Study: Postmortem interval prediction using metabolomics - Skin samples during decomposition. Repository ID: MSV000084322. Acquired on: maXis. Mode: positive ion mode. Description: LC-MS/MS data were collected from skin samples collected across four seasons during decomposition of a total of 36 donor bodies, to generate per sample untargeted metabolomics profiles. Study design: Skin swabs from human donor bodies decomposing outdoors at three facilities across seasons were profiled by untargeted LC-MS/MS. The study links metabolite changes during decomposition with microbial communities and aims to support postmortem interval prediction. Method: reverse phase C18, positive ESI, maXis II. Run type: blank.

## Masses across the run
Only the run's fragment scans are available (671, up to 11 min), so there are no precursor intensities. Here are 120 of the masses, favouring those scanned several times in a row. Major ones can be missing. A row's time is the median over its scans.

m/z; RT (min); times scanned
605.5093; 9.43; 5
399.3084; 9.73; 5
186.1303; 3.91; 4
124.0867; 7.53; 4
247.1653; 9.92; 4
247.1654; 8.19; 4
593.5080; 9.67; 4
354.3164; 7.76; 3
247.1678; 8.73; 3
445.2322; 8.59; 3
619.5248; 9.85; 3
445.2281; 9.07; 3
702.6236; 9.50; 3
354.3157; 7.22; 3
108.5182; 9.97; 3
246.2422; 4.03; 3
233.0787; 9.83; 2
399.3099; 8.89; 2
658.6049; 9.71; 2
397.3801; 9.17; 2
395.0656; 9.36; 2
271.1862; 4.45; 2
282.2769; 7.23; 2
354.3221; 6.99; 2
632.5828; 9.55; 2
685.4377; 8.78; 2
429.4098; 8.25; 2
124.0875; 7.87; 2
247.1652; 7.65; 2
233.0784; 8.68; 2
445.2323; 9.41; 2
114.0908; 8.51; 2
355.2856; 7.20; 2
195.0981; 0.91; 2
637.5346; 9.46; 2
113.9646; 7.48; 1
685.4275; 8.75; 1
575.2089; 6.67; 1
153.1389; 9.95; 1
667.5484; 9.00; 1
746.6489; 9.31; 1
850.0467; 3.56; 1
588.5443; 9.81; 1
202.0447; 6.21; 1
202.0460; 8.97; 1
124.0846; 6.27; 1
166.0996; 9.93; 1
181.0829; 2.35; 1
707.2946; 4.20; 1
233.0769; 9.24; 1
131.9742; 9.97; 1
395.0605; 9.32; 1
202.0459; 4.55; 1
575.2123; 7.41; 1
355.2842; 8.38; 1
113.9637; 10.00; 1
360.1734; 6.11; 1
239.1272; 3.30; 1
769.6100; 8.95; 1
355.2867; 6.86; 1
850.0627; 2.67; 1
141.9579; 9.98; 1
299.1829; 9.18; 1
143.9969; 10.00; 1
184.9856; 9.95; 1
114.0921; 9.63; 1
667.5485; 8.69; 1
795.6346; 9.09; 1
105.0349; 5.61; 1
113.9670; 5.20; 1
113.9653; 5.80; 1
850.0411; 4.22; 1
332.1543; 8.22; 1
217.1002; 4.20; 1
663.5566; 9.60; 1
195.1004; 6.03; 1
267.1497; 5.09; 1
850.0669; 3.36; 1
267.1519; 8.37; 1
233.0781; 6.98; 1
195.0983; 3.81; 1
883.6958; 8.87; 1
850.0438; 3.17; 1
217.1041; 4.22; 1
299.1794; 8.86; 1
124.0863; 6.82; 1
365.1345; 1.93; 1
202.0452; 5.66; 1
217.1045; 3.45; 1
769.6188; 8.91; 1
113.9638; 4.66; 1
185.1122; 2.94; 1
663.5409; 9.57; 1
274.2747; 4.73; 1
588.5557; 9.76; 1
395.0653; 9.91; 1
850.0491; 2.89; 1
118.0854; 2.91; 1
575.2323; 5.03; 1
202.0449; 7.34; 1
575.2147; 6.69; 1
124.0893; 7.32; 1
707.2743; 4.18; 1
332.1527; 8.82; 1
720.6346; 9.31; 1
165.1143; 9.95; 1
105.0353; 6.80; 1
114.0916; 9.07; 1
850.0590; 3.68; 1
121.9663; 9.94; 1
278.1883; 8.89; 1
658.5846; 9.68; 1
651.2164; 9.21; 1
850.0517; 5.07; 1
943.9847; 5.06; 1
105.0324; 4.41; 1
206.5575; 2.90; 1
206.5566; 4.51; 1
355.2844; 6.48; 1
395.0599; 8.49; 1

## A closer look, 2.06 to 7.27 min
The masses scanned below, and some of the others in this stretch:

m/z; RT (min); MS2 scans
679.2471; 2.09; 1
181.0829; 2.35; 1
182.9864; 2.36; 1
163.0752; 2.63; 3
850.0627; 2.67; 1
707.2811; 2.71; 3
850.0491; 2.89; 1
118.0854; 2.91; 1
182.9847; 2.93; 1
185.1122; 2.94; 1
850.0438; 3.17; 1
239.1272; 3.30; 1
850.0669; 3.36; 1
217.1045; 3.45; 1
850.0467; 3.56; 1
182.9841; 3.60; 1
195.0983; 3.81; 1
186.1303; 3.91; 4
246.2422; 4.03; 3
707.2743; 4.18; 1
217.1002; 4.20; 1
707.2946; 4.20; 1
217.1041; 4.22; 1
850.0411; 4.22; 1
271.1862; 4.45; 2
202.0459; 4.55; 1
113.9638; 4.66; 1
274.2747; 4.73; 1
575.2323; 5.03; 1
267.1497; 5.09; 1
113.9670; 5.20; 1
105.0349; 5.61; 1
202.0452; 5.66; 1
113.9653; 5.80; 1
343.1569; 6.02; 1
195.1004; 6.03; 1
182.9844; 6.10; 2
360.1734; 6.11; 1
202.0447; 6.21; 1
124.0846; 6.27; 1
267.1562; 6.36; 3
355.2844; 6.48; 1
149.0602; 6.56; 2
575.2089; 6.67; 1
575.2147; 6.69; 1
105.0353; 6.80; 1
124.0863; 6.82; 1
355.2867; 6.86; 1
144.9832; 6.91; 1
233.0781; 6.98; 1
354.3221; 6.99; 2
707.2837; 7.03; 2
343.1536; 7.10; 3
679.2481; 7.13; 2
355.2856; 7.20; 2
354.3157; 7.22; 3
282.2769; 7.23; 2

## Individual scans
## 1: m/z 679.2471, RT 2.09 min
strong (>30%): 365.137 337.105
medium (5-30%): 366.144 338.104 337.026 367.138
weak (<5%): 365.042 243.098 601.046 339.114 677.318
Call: Tentative composition C35H35N8O5S+. This scan alone may not settle the call.
Chance of each structure for C35H34N8O5S [M+H]+: [C-]#[N+]C(=Cc1cc2c(s1)-c1ccc(N(C)CCOC(=O)NCc3ccc(COc4nc(N)nc5nc[nH]c45)cc3)cc1C2(C)C)C(=O)OC, p=0.21; COC(=O)C(C#N)=Cc1cc2c(s1)-c1ccc(N(C)CCOC(=O)NCc3ccc(COc4nc(N)nc5nc[nH]c45)cc3)cc1C2(C)C, p=0.06; something else, p=0.73

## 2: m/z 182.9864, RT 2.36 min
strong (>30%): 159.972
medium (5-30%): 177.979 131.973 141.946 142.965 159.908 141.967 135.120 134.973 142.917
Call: Reads as inorganic or metal-containing ion. This scan alone may not settle the call.

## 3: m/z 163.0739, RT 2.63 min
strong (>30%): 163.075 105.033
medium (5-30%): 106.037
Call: Ion formula C10H11O2+; adduct and structure open. This scan alone may not settle the call.
Peak assignments: 105.033 C7H5O+ (loss of C3H6O); 163.075 C10H11O2+ precursor
Chance of each structure for C10H10O2 [M+H]+: Benzoylacetone, CC(=O)CC(=O)c1ccccc1, p=0.26; Allyl benzoate, C=CCOC(=O)c1ccccc1, p=0.13; cyclopropyl benzoate, O=C(OC1CC1)c1ccccc1, p=0.03; something else, p=0.58

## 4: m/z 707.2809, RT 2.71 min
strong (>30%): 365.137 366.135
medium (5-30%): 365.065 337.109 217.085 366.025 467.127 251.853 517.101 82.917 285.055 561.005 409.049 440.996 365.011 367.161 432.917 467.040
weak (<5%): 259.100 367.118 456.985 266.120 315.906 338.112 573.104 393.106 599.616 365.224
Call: Tentatively Di(propylene glycol) dibenzoate, CC(COCC(C)OC(=O)c1ccccc1)OC(=O)c1ccccc1 or a related isomer (C20H22O5, [2M+Na]+). This ion alone may not settle the call.
Peak assignments: 259.100 C8H19O9+; 409.049 C19H14NaO9+; 467.127 C23H24NaO9+

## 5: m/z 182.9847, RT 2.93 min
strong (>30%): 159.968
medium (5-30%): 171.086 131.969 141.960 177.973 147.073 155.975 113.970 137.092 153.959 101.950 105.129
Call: Reads as inorganic or metal-containing ion. This scan alone may not settle the call.

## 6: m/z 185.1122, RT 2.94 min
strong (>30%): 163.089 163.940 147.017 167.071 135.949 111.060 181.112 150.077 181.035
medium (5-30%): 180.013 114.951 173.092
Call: Tentative composition C8H18NaO3+. This ion alone may not settle the call. Much of the strong signal is not assigned to this ion.

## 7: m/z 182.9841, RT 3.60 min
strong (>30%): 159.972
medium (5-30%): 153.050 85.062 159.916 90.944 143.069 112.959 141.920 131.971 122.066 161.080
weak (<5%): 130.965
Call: Reads as inorganic or metal-containing ion. This scan alone may not settle the call.

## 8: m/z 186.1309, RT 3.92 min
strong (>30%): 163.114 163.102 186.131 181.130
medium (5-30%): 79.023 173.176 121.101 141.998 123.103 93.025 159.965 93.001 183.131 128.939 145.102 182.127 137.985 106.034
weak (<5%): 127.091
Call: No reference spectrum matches. No confident formula.

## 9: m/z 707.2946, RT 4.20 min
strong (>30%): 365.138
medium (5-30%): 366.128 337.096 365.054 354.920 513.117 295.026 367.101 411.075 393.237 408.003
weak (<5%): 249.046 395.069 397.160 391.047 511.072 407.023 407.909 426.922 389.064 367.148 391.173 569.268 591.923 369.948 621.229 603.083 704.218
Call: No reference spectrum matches. No confident formula.

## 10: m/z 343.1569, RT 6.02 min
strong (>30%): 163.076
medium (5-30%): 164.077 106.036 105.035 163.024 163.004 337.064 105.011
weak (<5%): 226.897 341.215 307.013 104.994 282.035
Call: Tentatively Di(propylene glycol) dibenzoate, CC(COCC(C)OC(=O)c1ccccc1)OC(=O)c1ccccc1 or a related isomer (C20H22O5, [M+H]+). This scan alone may not settle the call.
Peak assignments: 105.035 C7H5O+; 163.076 C10H11O2+
Chance of each structure for C20H22O5 [M+H]+: Di(propylene glycol) dibenzoate, CC(COCC(C)OC(=O)c1ccccc1)OC(=O)c1ccccc1, p=0.44; 2-(2-benzoyloxypropoxy)propyl benzoate, CC(COC(=O)c1ccccc1)OCC(C)OC(=O)c1ccccc1, p=0.04; something else, p=0.52

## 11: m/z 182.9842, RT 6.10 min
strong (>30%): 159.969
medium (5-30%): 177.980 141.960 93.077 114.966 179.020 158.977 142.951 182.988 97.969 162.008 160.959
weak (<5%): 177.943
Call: Reads as inorganic or metal-containing ion.

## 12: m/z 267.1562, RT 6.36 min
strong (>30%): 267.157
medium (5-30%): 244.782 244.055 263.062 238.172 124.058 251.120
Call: Tentative composition C15H23O4+. This scan alone may not settle the call.

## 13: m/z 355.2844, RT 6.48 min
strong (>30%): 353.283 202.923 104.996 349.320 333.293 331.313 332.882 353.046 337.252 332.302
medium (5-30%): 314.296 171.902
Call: Tentative composition C21H39O4+. This scan alone may not settle the call.

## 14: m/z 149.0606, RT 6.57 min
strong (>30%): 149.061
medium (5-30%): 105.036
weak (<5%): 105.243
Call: Ion formula C9H9O2+; adduct and structure open. This scan alone may not settle the call.

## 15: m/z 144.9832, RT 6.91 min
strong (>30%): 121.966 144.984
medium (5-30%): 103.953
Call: Reads as inorganic or metal-containing ion. This scan alone may not settle the call.

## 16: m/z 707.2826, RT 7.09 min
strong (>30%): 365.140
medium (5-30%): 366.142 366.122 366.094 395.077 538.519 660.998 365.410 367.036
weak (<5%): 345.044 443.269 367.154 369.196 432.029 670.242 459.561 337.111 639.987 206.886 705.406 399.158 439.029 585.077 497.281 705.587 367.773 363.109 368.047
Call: Tentative composition C40H44NaO10+. This ion alone may not settle the call.

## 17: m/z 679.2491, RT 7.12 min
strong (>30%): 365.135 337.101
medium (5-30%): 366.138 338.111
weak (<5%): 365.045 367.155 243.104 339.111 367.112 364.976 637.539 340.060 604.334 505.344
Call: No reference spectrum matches. Tentative formulas, best first: C40H39O10+, score 0.12.

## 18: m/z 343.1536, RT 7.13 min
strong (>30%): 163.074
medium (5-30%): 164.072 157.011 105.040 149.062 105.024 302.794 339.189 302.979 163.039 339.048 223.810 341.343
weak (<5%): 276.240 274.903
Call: [M+H]+ of C20H22O5; best candidate, uncertain: Di(propylene glycol) dibenzoate, CC(COCC(C)OC(=O)c1ccccc1)OC(=O)c1ccccc1. This scan alone may not settle the call.
Peak assignments: 163.039 C9H7O3+; 163.074 C10H11O2+
Chance of each structure for C20H22O5 [M+H]+: Di(propylene glycol) dibenzoate, CC(COCC(C)OC(=O)c1ccccc1)OC(=O)c1ccccc1, p=0.65; 2-(2-benzoyloxypropoxy)propyl benzoate, CC(COC(=O)c1ccccc1)OCC(C)OC(=O)c1ccccc1, p=0.07; 3-(3-benzoyloxypropoxy)propyl benzoate, O=C(OCCCOCCCOC(=O)c1ccccc1)c1ccccc1, p=0.05; something else, p=0.23

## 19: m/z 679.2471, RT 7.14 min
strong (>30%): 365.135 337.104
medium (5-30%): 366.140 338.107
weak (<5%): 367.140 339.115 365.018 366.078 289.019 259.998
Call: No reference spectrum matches. Tentative formulas, best first: C29H43O18+, score 0.09.

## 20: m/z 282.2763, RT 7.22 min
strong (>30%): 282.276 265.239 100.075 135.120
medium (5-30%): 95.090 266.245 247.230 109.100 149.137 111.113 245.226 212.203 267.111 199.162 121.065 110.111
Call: Tentative composition C18H36NO+. This scan alone may not settle the call.

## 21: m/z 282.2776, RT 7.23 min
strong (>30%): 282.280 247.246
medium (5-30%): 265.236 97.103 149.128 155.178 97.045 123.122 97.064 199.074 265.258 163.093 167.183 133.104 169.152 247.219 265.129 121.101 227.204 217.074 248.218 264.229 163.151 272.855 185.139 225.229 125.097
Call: Tentative composition C18H36NO+. Much of the strong signal is not assigned to this ion.

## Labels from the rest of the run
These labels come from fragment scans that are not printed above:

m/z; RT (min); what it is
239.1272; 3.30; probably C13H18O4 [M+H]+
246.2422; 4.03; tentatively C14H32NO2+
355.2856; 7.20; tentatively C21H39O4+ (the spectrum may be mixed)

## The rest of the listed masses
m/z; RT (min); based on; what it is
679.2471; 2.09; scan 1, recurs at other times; tentatively C35H35N8O5S+ (perhaps background, or a peak's tail)
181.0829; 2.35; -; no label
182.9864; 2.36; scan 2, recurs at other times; probably an inorganic or metal-containing ion (perhaps background, or a peak's tail)
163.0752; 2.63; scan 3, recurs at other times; probably C10H11O2+ (perhaps background, or a peak's tail)
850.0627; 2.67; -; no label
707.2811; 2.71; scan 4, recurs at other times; tentatively Di(propylene glycol) dibenzoate or an isomer, C20H22O5 [2M+Na]+, usually a lab contaminant (perhaps background, or a peak's tail)
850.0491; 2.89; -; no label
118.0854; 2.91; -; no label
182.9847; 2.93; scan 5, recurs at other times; probably an inorganic or metal-containing ion (perhaps background, or a peak's tail)
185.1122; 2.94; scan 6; tentatively C8H18NaO3+ (the spectrum may be mixed)
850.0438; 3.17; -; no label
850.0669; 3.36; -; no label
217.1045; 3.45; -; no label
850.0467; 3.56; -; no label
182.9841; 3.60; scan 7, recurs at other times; probably an inorganic or metal-containing ion (perhaps background, or a peak's tail)
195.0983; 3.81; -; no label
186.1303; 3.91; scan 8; no label
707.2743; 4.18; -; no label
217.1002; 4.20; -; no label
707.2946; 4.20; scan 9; no label
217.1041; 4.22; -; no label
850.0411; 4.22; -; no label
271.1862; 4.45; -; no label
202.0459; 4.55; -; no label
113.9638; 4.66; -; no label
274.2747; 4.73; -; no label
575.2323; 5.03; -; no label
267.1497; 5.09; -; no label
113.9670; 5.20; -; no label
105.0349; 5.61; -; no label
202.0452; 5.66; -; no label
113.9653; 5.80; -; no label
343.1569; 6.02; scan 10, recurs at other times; tentatively Di(propylene glycol) dibenzoate or an isomer, C20H22O5 [M+H]+, usually a lab contaminant (perhaps background, or a peak's tail)
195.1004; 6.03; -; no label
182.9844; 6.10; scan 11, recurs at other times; probably an inorganic or metal-containing ion (perhaps background, or a peak's tail)
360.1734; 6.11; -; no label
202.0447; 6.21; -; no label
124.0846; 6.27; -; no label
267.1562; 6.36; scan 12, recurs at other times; tentatively C15H23O4+ (perhaps background, or a peak's tail)
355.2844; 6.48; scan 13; tentatively C21H39O4+
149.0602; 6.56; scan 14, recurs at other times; probably C9H9O2+ (perhaps background, or a peak's tail)
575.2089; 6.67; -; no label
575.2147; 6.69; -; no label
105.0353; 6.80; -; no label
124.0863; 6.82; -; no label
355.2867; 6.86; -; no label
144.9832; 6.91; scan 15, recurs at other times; probably an inorganic or metal-containing ion (perhaps background, or a peak's tail)
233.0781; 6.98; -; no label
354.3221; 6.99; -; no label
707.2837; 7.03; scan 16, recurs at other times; tentatively C40H44NaO10+ (perhaps background, or a peak's tail)
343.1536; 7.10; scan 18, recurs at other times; tentatively Di(propylene glycol) dibenzoate, C20H22O5 [M+H]+, usually a lab contaminant (perhaps background, or a peak's tail)
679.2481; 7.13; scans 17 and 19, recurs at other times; no label (perhaps background, or a peak's tail)
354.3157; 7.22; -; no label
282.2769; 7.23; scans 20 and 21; tentatively C18H36NO+